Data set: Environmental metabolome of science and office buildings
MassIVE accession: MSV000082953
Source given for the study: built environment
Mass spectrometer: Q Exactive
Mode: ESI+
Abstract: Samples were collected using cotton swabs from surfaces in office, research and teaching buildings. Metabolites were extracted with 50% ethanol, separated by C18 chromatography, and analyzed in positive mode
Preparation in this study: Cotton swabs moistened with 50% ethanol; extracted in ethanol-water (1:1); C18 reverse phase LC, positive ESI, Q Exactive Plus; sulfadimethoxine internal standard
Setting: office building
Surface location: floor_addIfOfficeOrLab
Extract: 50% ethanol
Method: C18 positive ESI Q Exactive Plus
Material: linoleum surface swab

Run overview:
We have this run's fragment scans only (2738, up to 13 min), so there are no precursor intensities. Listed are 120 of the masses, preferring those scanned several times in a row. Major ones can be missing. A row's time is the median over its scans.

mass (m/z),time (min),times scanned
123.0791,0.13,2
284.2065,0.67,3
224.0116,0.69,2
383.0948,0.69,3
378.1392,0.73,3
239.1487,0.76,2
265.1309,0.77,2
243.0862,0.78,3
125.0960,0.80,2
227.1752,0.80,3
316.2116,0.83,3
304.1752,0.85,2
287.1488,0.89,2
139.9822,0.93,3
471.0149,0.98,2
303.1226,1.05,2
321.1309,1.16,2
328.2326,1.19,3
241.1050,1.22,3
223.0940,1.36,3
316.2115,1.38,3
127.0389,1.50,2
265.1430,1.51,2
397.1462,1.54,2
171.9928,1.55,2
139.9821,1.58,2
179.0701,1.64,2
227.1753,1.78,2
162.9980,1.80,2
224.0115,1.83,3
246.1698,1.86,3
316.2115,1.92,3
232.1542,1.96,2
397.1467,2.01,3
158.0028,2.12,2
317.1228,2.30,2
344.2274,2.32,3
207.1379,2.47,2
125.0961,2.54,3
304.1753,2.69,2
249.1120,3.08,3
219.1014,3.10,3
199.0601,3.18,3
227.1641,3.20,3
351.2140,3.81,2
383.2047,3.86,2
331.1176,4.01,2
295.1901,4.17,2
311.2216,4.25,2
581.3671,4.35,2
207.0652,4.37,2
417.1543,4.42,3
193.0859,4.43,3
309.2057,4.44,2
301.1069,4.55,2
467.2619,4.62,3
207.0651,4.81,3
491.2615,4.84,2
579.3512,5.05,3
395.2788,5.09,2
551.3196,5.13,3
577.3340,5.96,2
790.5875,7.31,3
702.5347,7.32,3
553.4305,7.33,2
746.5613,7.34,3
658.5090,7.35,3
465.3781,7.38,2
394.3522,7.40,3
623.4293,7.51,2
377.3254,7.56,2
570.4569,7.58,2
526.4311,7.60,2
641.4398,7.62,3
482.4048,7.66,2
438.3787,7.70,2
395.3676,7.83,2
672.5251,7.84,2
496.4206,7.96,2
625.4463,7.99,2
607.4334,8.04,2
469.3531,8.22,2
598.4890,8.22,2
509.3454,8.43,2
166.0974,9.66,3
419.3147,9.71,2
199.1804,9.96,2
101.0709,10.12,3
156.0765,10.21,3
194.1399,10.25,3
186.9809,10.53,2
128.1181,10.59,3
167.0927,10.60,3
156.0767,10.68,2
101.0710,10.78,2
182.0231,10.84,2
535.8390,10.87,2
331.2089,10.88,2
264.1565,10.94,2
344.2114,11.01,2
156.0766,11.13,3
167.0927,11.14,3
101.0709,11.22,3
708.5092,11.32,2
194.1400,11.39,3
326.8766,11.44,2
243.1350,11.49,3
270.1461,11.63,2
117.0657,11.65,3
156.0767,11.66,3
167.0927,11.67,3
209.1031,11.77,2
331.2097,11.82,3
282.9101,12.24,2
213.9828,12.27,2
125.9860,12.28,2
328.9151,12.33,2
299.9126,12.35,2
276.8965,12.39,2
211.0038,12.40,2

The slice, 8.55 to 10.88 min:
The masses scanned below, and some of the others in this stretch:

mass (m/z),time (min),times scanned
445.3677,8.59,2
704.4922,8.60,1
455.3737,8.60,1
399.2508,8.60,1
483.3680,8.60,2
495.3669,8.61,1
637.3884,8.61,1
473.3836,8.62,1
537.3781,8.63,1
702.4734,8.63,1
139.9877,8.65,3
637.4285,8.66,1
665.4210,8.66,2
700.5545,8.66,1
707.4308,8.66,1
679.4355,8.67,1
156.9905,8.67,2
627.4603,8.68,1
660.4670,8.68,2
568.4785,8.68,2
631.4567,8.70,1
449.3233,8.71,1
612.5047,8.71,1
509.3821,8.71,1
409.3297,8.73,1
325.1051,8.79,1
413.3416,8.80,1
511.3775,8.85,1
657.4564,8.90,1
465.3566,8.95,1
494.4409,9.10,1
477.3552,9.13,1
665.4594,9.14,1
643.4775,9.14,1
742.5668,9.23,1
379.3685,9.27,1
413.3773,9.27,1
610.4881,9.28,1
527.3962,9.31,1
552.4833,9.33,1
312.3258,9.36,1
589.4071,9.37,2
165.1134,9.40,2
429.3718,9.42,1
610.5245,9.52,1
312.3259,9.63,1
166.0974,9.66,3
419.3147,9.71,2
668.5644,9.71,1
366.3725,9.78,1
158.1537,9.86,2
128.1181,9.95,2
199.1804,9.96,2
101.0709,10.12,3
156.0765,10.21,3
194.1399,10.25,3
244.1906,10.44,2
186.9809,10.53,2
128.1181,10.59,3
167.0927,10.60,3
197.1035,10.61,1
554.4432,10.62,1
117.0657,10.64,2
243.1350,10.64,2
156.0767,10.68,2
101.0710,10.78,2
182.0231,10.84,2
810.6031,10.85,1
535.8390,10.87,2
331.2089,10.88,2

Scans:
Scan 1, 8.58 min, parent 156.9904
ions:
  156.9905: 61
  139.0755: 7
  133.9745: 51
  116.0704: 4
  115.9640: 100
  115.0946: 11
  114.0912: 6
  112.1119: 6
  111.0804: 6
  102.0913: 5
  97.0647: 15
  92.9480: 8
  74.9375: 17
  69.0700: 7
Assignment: Likely inorganic or metal-containing ion. A better scan would help confirm this.

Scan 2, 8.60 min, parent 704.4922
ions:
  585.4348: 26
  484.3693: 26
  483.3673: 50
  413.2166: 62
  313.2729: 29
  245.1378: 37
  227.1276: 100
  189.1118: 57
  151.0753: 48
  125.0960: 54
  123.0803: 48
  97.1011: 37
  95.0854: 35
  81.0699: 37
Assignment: Ion formula probably C37H70NO11+.
Assigned peaks:
  585.4348: C33H61O8+
  483.3673: C28H51O6+
  313.2729: C19H37O3+
  245.1378: C12H21O5+
  227.1276: C12H19O4+
  189.1118: C9H17O4+
  151.0753: C9H11O2+
  125.0960: C8H13O+
  123.0803: C8H11O+
  97.1011: C7H13+
  95.0854: C7H11+
  81.0699: C6H9+

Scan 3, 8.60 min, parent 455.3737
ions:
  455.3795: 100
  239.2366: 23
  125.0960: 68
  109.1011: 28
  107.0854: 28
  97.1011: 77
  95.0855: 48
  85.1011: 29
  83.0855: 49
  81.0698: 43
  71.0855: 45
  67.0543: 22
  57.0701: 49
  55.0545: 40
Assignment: Ranked ion formulas (unconfirmed): C27H51O5+ 0.63. Top candidate: [M+H]+ of C27H50O5. Assuming C27H51O5+: fragment formulas: 239.2366 C16H31O+, 125.0960 C8H13O+, 109.1011 C8H13+, 107.0854 C8H11+, 97.1011 C7H13+, 95.0855 C7H11+, 85.1011 C6H13+, 83.0855 C6H11+, 81.0698 C6H9+, 71.0855 C5H11+, 67.0543 C5H7+, 57.0701 C4H9+, 55.0545 C4H7+. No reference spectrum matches.

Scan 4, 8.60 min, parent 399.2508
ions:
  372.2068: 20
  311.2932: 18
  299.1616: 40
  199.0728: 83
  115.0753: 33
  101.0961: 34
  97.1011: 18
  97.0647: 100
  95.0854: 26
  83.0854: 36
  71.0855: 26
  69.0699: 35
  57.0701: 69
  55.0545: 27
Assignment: [M+H]+ of C18H39O7P; best candidate, uncertain: Tri(butoxyethyl)phosphate, CCCCOCCOP(=O)(OCCOCCCC)OCCOCCCC. A better scan would help confirm this.
Structure candidates for C18H39O7P [M+H]+, most likely first:
  Tri(butoxyethyl)phosphate, CCCCOCCOP(=O)(OCCOCCCC)OCCOCCCC 0.63
  tris[2-(2-methylpropoxy)ethyl] phosphate, CC(C)COCCOP(=O)(OCCOCC(C)C)OCCOCC(C)C 0.03
  tris(2-butan-2-yloxyethyl) phosphate, CCC(C)OCCOP(=O)(OCCOC(C)CC)OCCOC(C)CC 0.03
  something else 0.31
Assigned peaks:
  299.1616: C12H28O6P+
  199.0728: C6H16O5P+
  115.0753: C6H11O2+
  101.0961: C6H13O+
  97.1011: C7H13+
  97.0647: C6H9O+
  95.0854: C7H11+
  83.0854: C6H11+
  71.0855: C5H11+
  69.0699: C5H9+
  57.0701: C4H9+
  55.0545: C4H7+

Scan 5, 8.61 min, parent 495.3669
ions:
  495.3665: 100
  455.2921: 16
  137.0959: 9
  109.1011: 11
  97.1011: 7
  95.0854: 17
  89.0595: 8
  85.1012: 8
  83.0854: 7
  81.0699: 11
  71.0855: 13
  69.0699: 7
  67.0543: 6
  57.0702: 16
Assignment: Ion formula probably C27H52NaO6+. Another ion of the same compound would help confirm this.
Assigned peaks:
  495.3665: precursor
  137.0959: C9H13O+
  109.1011: C8H13+
  97.1011: C7H13+
  95.0854: C7H11+
  85.1012: C6H13+
  83.0854: C6H11+
  81.0699: C6H9+
  71.0855: C5H11+
  69.0699: C5H9+
  67.0543: C5H7+
  57.0702: C4H9+

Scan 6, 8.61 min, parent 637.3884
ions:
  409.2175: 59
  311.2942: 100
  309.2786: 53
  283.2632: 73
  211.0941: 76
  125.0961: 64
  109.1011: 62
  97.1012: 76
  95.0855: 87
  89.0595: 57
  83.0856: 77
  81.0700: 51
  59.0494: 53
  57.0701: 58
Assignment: By mass alone: 125.0961 C8H13O+, 109.1011 C8H13+, 97.1012 C7H13+, 95.0855 C7H11+, 89.0595 C4H9O2+, 83.0856 C6H11+, 81.0700 C6H9+, 59.0494 C3H7O+, 57.0701 C4H9+. Often a marker: 89.0595 (polyethylene glycol unit); isomers are possible. No formula scored well. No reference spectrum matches.

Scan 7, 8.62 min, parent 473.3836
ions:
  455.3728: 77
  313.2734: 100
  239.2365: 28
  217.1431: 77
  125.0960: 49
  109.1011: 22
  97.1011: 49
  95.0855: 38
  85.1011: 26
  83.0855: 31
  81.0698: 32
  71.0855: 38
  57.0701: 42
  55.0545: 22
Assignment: Ion formula probably C27H53O6+.
Assigned peaks:
  455.3728: C27H51O5+ (H2O lost)
  313.2734: C19H37O3+
  239.2365: C16H31O+
  217.1431: C11H21O4+
  125.0960: C8H13O+
  109.1011: C8H13+
  97.1011: C7H13+
  95.0855: C7H11+
  85.1011: C6H13+
  83.0855: C6H11+
  81.0698: C6H9+
  71.0855: C5H11+
  57.0701: C4H9+
  55.0545: C4H7+

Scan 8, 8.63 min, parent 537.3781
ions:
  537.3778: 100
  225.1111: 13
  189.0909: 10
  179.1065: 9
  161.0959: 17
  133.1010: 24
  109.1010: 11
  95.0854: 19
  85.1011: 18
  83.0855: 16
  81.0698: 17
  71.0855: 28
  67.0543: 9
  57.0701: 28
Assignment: Ion formula probably C29H54NaO7+.
Assigned peaks:
  537.3778: precursor
  225.1111: C12H17O4+
  189.0909: C12H13O2+
  179.1065: C11H15O2+
  161.0959: C11H13O+
  133.1010: C10H13+
  109.1010: C8H13+
  95.0854: C7H11+
  85.1011: C6H13+
  83.0855: C6H11+
  81.0698: C6H9+
  71.0855: C5H11+
  67.0543: C5H7+
  57.0701: C4H9+

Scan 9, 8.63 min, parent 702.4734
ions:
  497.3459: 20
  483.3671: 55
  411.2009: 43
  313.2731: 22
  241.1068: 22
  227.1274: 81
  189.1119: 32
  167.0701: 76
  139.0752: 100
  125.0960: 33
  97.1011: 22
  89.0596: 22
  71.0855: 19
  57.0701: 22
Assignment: By mass alone: 139.0752 C8H11O2+, 125.0960 C8H13O+, 97.1011 C7H13+, 89.0596 C4H9O2+, 71.0855 C5H11+, 57.0701 C4H9+. Often a marker: 89.0596 (polyethylene glycol unit); isomers are possible. Ranked ion formulas (unconfirmed): C36H68N3O8S+ 0.12. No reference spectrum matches.

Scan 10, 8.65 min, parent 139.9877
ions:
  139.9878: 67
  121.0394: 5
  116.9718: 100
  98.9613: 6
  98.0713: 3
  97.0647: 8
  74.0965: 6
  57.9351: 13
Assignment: Probably not a sample metabolite as such: nickel adduct ion, NiC4H6N2+.

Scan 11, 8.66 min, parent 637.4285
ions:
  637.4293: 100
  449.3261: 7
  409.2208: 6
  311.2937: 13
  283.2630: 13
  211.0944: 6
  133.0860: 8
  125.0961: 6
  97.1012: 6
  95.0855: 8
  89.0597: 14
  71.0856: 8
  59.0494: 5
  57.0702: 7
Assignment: Likely formula C34H62O9 ([M+Na]+, ion C34H62NaO9+). A better scan would help confirm this.
Assigned peaks:
  637.4293: precursor
  449.3261: C27H45O5+
  311.2937: C20H39O2+
  283.2630: C18H35O2+
  211.0944: C9H16NaO4+
  125.0961: C8H13O+
  97.1012: C7H13+
  95.0855: C7H11+
  71.0856: C5H11+
  59.0494: C3H7O+
  57.0702: C4H9+

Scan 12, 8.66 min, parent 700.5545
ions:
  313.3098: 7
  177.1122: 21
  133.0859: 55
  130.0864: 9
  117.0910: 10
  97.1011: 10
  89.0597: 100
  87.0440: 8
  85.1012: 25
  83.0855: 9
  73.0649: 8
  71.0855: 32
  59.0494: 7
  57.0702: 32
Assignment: Tentatively CCCCCCCCCCCCCCCCOCCOCCOCCOCCOCCOCCOCCOCCOCCOCCO or a related isomer (C36H74O11, [M+NH4]+). Likely class: Organooxygen compounds.
Structure candidates for C36H74O11 [M+NH4]+, most likely first:
  CCCCCCCCCCCCCCCCOCCOCCOCCOCCOCCOCCOCCOCCOCCOCCO 0.40
  something else 0.60
Assigned peaks:
  313.3098: C20H41O2+
  177.1122: C8H17O4+
  133.0859: C6H13O3+
  117.0910: C6H13O2+
  97.1011: C7H13+
  89.0597: C4H9O2+
  87.0440: C4H7O2+
  85.1012: C6H13+
  83.0855: C6H11+
  73.0649: C4H9O+
  71.0855: C5H11+
  59.0494: C3H7O+
  57.0702: C4H9+

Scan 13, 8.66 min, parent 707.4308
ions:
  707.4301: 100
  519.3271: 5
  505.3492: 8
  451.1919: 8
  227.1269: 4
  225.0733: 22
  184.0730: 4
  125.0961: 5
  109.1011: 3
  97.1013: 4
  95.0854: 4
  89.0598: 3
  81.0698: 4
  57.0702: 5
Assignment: Ion formula probably C37H64NaO11+.
Assigned peaks:
  707.4301: precursor
  505.3492: C28H50NaO6+
  227.1269: C12H19O4+
  225.0733: C9H14NaO5+
  125.0961: C8H13O+
  109.1011: C8H13+
  97.1013: C7H13+
  95.0854: C7H11+
  81.0698: C6H9+
  57.0702: C4H9+

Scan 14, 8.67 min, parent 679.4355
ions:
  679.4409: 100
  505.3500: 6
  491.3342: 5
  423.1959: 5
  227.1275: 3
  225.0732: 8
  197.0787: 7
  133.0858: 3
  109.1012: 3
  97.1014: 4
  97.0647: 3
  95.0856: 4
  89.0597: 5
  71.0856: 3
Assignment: By mass alone: 133.0858 C6H13O3+, 109.1012 C8H13+, 97.1014 C7H13+, 97.0647 C6H9O+, 95.0856 C7H11+, 89.0597 C4H9O2+, 71.0856 C5H11+. Often a marker: 133.0858 (polyethylene glycol unit), 89.0597 (polyethylene glycol unit); isomers are possible. No formula scored well. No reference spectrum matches.

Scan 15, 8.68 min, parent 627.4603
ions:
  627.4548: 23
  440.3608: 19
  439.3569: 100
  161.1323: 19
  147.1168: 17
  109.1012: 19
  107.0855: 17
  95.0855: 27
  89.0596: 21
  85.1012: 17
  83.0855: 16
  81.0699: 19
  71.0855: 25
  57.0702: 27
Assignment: Likely formula C39H62O6 ([M+H]+, ion C39H63O6+). A better scan would help confirm this.
Structure candidates for C39H62O6 [M+H]+, most likely first:
  C=C(C)C1CCC2(C(=O)OCC)CCC3(C)C(CCC4C5(C)CCC(OC(=O)CC(C)(C)CC(=O)O)C(C)(C)C5CCC43C)C12 0.06
  C=C(C)C1CCC2(C(=O)OCCC)CCC3(C)C(CCC4C5(C)CCC(OC(=O)CC(C)(C)C(=O)O)C(C)(C)C5CCC43C)C12 0.05
  CC1(C)CCC2(C(=O)O)CCC3(C)C(=CCC4C5(C)CCC(OC(=O)CCCCCCCC(=O)O)C(C)(C)C5CCC43C)C2C1 (in silico) 0.03
  something else 0.86
Assigned peaks:
  627.4548: precursor
  439.3569: C30H47O2+
  161.1323: C12H17+
  147.1168: C11H15+
  109.1012: C8H13+
  107.0855: C8H11+
  95.0855: C7H11+
  85.1012: C6H13+
  83.0855: C6H11+
  81.0699: C6H9+
  71.0855: C5H11+
  57.0702: C4H9+

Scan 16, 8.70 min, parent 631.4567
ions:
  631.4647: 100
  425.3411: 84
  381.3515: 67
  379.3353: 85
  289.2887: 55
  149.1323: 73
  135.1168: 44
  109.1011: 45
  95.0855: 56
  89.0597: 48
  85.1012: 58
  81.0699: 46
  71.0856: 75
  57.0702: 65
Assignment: By mass alone: 149.1323 C11H17+, 135.1168 C10H15+, 109.1011 C8H13+, 95.0855 C7H11+, 89.0597 C4H9O2+, 85.1012 C6H13+, 81.0699 C6H9+, 71.0856 C5H11+, 57.0702 C4H9+. Often a marker: 89.0597 (polyethylene glycol unit); isomers are possible. No formula scored well. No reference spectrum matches.

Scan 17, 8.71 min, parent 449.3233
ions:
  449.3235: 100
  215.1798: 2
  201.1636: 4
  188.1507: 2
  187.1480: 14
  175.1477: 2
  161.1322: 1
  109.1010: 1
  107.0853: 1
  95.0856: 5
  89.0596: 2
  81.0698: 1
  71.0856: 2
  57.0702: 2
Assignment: Likely formula C25H46O5 ([M+Na]+, ion C25H46NaO5+). A better scan would help confirm this.
Assigned peaks:
  449.3235: precursor
  215.1798: C16H23+
  201.1636: C15H21+
  187.1480: C14H19+
  175.1477: C13H19+
  161.1322: C12H17+
  109.1010: C8H13+
  107.0853: C8H11+
  95.0856: C7H11+
  81.0698: C6H9+
  71.0856: C5H11+
  57.0702: C4H9+

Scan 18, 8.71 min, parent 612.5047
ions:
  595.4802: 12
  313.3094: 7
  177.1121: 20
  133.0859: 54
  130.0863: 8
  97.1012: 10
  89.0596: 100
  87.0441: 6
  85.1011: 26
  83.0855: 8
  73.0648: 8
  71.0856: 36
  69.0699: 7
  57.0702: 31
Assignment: Tentatively CCCCCCCCCCCCOCCOCCOCCOCCOCCOCCOCCOCCOCCCC or a related isomer (C32H66O9, [M+NH4]+). Likely class: Organooxygen compounds.
Assigned peaks:
  313.3094: C20H41O2+
  97.1012: C7H13+
  87.0441: C4H7O2+
  85.1011: C6H13+
  83.0855: C6H11+
  73.0648: C4H9O+
  71.0856: C5H11+
  69.0699: C5H9+
  57.0702: C4H9+

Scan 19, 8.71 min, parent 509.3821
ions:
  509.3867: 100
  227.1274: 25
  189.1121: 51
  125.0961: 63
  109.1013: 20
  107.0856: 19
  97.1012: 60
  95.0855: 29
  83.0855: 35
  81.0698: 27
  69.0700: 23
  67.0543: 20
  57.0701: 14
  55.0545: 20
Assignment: Ranked ion formulas (unconfirmed): C30H53O6+ 0.51. Top candidate: [M+H]+ of C30H52O6. Assuming C30H53O6+: assigned ions: 227.1274 C12H19O4+, 189.1121 C9H17O4+, 125.0961 C8H13O+, 109.1013 C8H13+, 107.0856 C8H11+, 97.1012 C7H13+, 95.0855 C7H11+, 83.0855 C6H11+, 81.0698 C6H9+, 69.0700 C5H9+, 67.0543 C5H7+, 57.0701 C4H9+, 55.0545 C4H7+. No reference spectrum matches.

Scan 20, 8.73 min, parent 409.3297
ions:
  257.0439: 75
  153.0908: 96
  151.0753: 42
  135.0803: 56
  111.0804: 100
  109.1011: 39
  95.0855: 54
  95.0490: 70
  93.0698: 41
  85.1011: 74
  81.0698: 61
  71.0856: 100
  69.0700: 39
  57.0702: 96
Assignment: By mass alone: 153.0908 C9H13O2+, 151.0753 C9H11O2+, 135.0803 C9H11O+, 111.0804 C7H11O+, 109.1011 C8H13+, 95.0855 C7H11+, 95.0490 C6H7O+, 93.0698 C7H9+, 85.1011 C6H13+, 81.0698 C6H9+, 71.0856 C5H11+, 69.0700 C5H9+, 57.0702 C4H9+. Ranked ion formulas (unconfirmed): C25H45O4+ 0.34. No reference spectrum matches.

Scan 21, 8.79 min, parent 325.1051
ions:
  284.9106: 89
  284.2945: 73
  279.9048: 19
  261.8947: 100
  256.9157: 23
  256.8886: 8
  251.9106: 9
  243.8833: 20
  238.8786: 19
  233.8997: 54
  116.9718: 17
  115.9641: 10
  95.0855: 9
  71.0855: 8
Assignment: By mass alone: 95.0855 C7H11+, 71.0855 C5H11+. No formula scored well. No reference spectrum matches.

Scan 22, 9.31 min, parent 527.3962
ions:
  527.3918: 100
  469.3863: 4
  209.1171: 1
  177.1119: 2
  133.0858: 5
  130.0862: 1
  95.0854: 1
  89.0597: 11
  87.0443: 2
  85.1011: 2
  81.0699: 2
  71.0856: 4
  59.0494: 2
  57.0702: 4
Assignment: By mass alone: 133.0858 C6H13O3+, 130.0862 C6H12NO2+, 95.0854 C7H11+, 89.0597 C4H9O2+, 87.0443 C4H7O2+, 85.1011 C6H13+, 81.0699 C6H9+, 71.0856 C5H11+, 59.0494 C3H7O+, 57.0702 C4H9+. Often a marker: 133.0858 (polyethylene glycol unit), 89.0597 (polyethylene glycol unit); isomers are possible. No formula scored well. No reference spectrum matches.

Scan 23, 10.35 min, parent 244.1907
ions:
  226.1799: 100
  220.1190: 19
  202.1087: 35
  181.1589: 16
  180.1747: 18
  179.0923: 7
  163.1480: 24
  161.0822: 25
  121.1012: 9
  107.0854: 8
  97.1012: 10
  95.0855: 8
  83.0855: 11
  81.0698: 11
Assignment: Likely formula C13H25NO3 ([M+H]+, ion C13H26NO3+).
Structure candidates for C13H25NO3 [M+H]+, most likely first:
  13-amino-13-oxotridecanoic acid, NC(=O)CCCCCCCCCCCC(=O)O (in silico) 0.13
  12-formamidododecanoic acid, O=CNCCCCCCCCCCCC(=O)O 0.03
  something else 0.84
Assigned peaks:
  226.1799: C13H24NO2+ (H2O lost)
  181.1589: C12H21O+ (CH5NO2 lost)
  180.1747: C12H22N+ (CH2O2 + H2O lost)
  163.1480: C12H19+
  121.1012: C9H13+
  107.0854: C8H11+
  97.1012: C7H13+
  95.0855: C7H11+
  83.0855: C6H11+
  81.0698: C6H9+

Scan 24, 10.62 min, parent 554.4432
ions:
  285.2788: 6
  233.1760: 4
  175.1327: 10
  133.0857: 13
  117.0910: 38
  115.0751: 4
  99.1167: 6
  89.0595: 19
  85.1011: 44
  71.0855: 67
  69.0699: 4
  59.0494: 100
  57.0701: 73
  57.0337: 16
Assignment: By mass alone: 133.0857 C6H13O3+, 117.0910 C6H13O2+, 99.1167 C7H15+, 89.0595 C4H9O2+, 85.1011 C6H13+, 71.0855 C5H11+, 59.0494 C3H7O+, 57.0701 C4H9+, 57.0337 C3H5O+. Often a marker: 89.0595 (polyethylene glycol unit); isomers are possible. No formula scored well. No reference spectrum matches.

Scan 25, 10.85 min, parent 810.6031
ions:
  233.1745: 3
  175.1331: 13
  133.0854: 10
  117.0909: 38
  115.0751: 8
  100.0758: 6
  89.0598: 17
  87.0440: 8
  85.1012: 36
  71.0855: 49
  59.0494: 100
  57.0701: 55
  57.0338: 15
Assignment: By mass alone: 133.0854 C6H13O3+, 117.0909 C6H13O2+, 115.0751 C6H11O2+, 100.0758 C5H10NO+, 89.0598 C4H9O2+, 87.0440 C4H7O2+, 85.1012 C6H13+, 71.0855 C5H11+, 59.0494 C3H7O+, 57.0701 C4H9+, 57.0338 C3H5O+. Often a marker: 89.0598 (polyethylene glycol unit); isomers are possible. No formula scored well. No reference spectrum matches.

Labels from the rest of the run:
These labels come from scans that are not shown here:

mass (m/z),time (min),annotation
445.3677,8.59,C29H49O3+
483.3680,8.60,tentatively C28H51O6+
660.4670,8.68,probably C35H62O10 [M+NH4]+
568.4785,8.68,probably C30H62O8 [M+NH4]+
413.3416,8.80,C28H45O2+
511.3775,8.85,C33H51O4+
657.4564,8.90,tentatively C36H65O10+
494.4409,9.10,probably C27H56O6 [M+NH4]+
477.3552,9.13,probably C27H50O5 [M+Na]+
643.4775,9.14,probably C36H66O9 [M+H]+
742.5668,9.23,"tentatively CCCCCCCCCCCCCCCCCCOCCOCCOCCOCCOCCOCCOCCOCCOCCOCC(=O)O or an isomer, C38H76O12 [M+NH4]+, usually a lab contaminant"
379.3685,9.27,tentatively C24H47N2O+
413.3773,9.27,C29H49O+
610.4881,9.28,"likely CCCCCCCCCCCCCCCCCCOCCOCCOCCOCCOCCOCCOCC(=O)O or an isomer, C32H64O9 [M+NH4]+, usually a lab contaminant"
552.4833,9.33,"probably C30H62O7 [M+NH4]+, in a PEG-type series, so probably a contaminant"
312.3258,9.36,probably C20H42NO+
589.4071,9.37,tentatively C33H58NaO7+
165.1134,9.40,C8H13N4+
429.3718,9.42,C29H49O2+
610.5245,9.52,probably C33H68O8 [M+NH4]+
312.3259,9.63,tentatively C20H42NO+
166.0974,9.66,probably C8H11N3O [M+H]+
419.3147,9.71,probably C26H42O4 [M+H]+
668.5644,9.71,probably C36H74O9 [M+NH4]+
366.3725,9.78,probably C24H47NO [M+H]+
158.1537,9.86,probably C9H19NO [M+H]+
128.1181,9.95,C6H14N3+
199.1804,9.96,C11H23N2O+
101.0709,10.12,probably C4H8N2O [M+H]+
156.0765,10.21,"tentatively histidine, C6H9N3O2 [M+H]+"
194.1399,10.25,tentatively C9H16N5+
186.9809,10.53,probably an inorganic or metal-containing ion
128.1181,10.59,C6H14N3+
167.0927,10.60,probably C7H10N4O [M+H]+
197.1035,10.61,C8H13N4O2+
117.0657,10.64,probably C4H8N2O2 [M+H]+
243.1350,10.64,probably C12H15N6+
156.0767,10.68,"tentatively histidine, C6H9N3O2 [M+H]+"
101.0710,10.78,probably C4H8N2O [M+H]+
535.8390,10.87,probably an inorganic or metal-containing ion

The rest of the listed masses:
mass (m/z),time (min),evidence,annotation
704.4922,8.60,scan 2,tentatively C37H70NO11+
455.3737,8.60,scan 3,not assigned
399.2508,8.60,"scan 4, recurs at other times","tentatively Tri(butoxyethyl)phosphate, C18H39O7P [M+H]+, usually a lab contaminant (perhaps background, or a peak's tail)"
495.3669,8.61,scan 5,tentatively C27H52NaO6+
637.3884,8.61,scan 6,not assigned
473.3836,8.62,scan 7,tentatively C27H53O6+
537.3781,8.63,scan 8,tentatively C29H54NaO7+
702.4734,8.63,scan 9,not assigned
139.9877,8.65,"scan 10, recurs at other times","probably a nickel adduct ion (perhaps background, or a peak's tail)"
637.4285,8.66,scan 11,probably C34H62O9 [M+Na]+
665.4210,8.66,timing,probably [M+Na]+ of the molecule that gives 660.4670 (C35H62O10)
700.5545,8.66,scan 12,"tentatively CCCCCCCCCCCCCCCCOCCOCCOCCOCCOCCOCCOCCOCCOCCOCCO or an isomer, C36H74O11 [M+NH4]+, usually a lab contaminant"
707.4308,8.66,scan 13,tentatively C37H64NaO11+
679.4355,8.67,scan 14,not assigned
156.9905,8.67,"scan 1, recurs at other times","probably an inorganic or metal-containing ion (perhaps background, or a peak's tail)"
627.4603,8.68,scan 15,probably C39H62O6 [M+H]+
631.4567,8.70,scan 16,not assigned
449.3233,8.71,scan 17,probably C25H46O5 [M+Na]+
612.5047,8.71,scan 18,"tentatively CCCCCCCCCCCCOCCOCCOCCOCCOCCOCCOCCOCCOCCCC or an isomer, C32H66O9 [M+NH4]+, usually a lab contaminant"
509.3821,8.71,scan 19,not assigned
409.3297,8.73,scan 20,not assigned
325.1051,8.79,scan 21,not assigned
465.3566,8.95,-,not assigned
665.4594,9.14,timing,probably [M+Na]+ of the molecule that gives 643.4775 (C36H66O9)
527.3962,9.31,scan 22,not assigned
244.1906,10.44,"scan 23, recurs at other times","probably C13H25NO3 [M+H]+ (perhaps background, or a peak's tail)"
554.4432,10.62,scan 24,not assigned
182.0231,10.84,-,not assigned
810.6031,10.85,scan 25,not assigned
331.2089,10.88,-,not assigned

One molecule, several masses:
- At 8.68 min, 2 masses probably come from one molecule, C35H62O10: 660.4670 [M+NH4]+ and 665.4210 [M+Na]+.
- At 9.14 min, 2 masses probably come from one molecule, C36H66O9: 643.4775 [M+H]+ and 665.4594 [M+Na]+.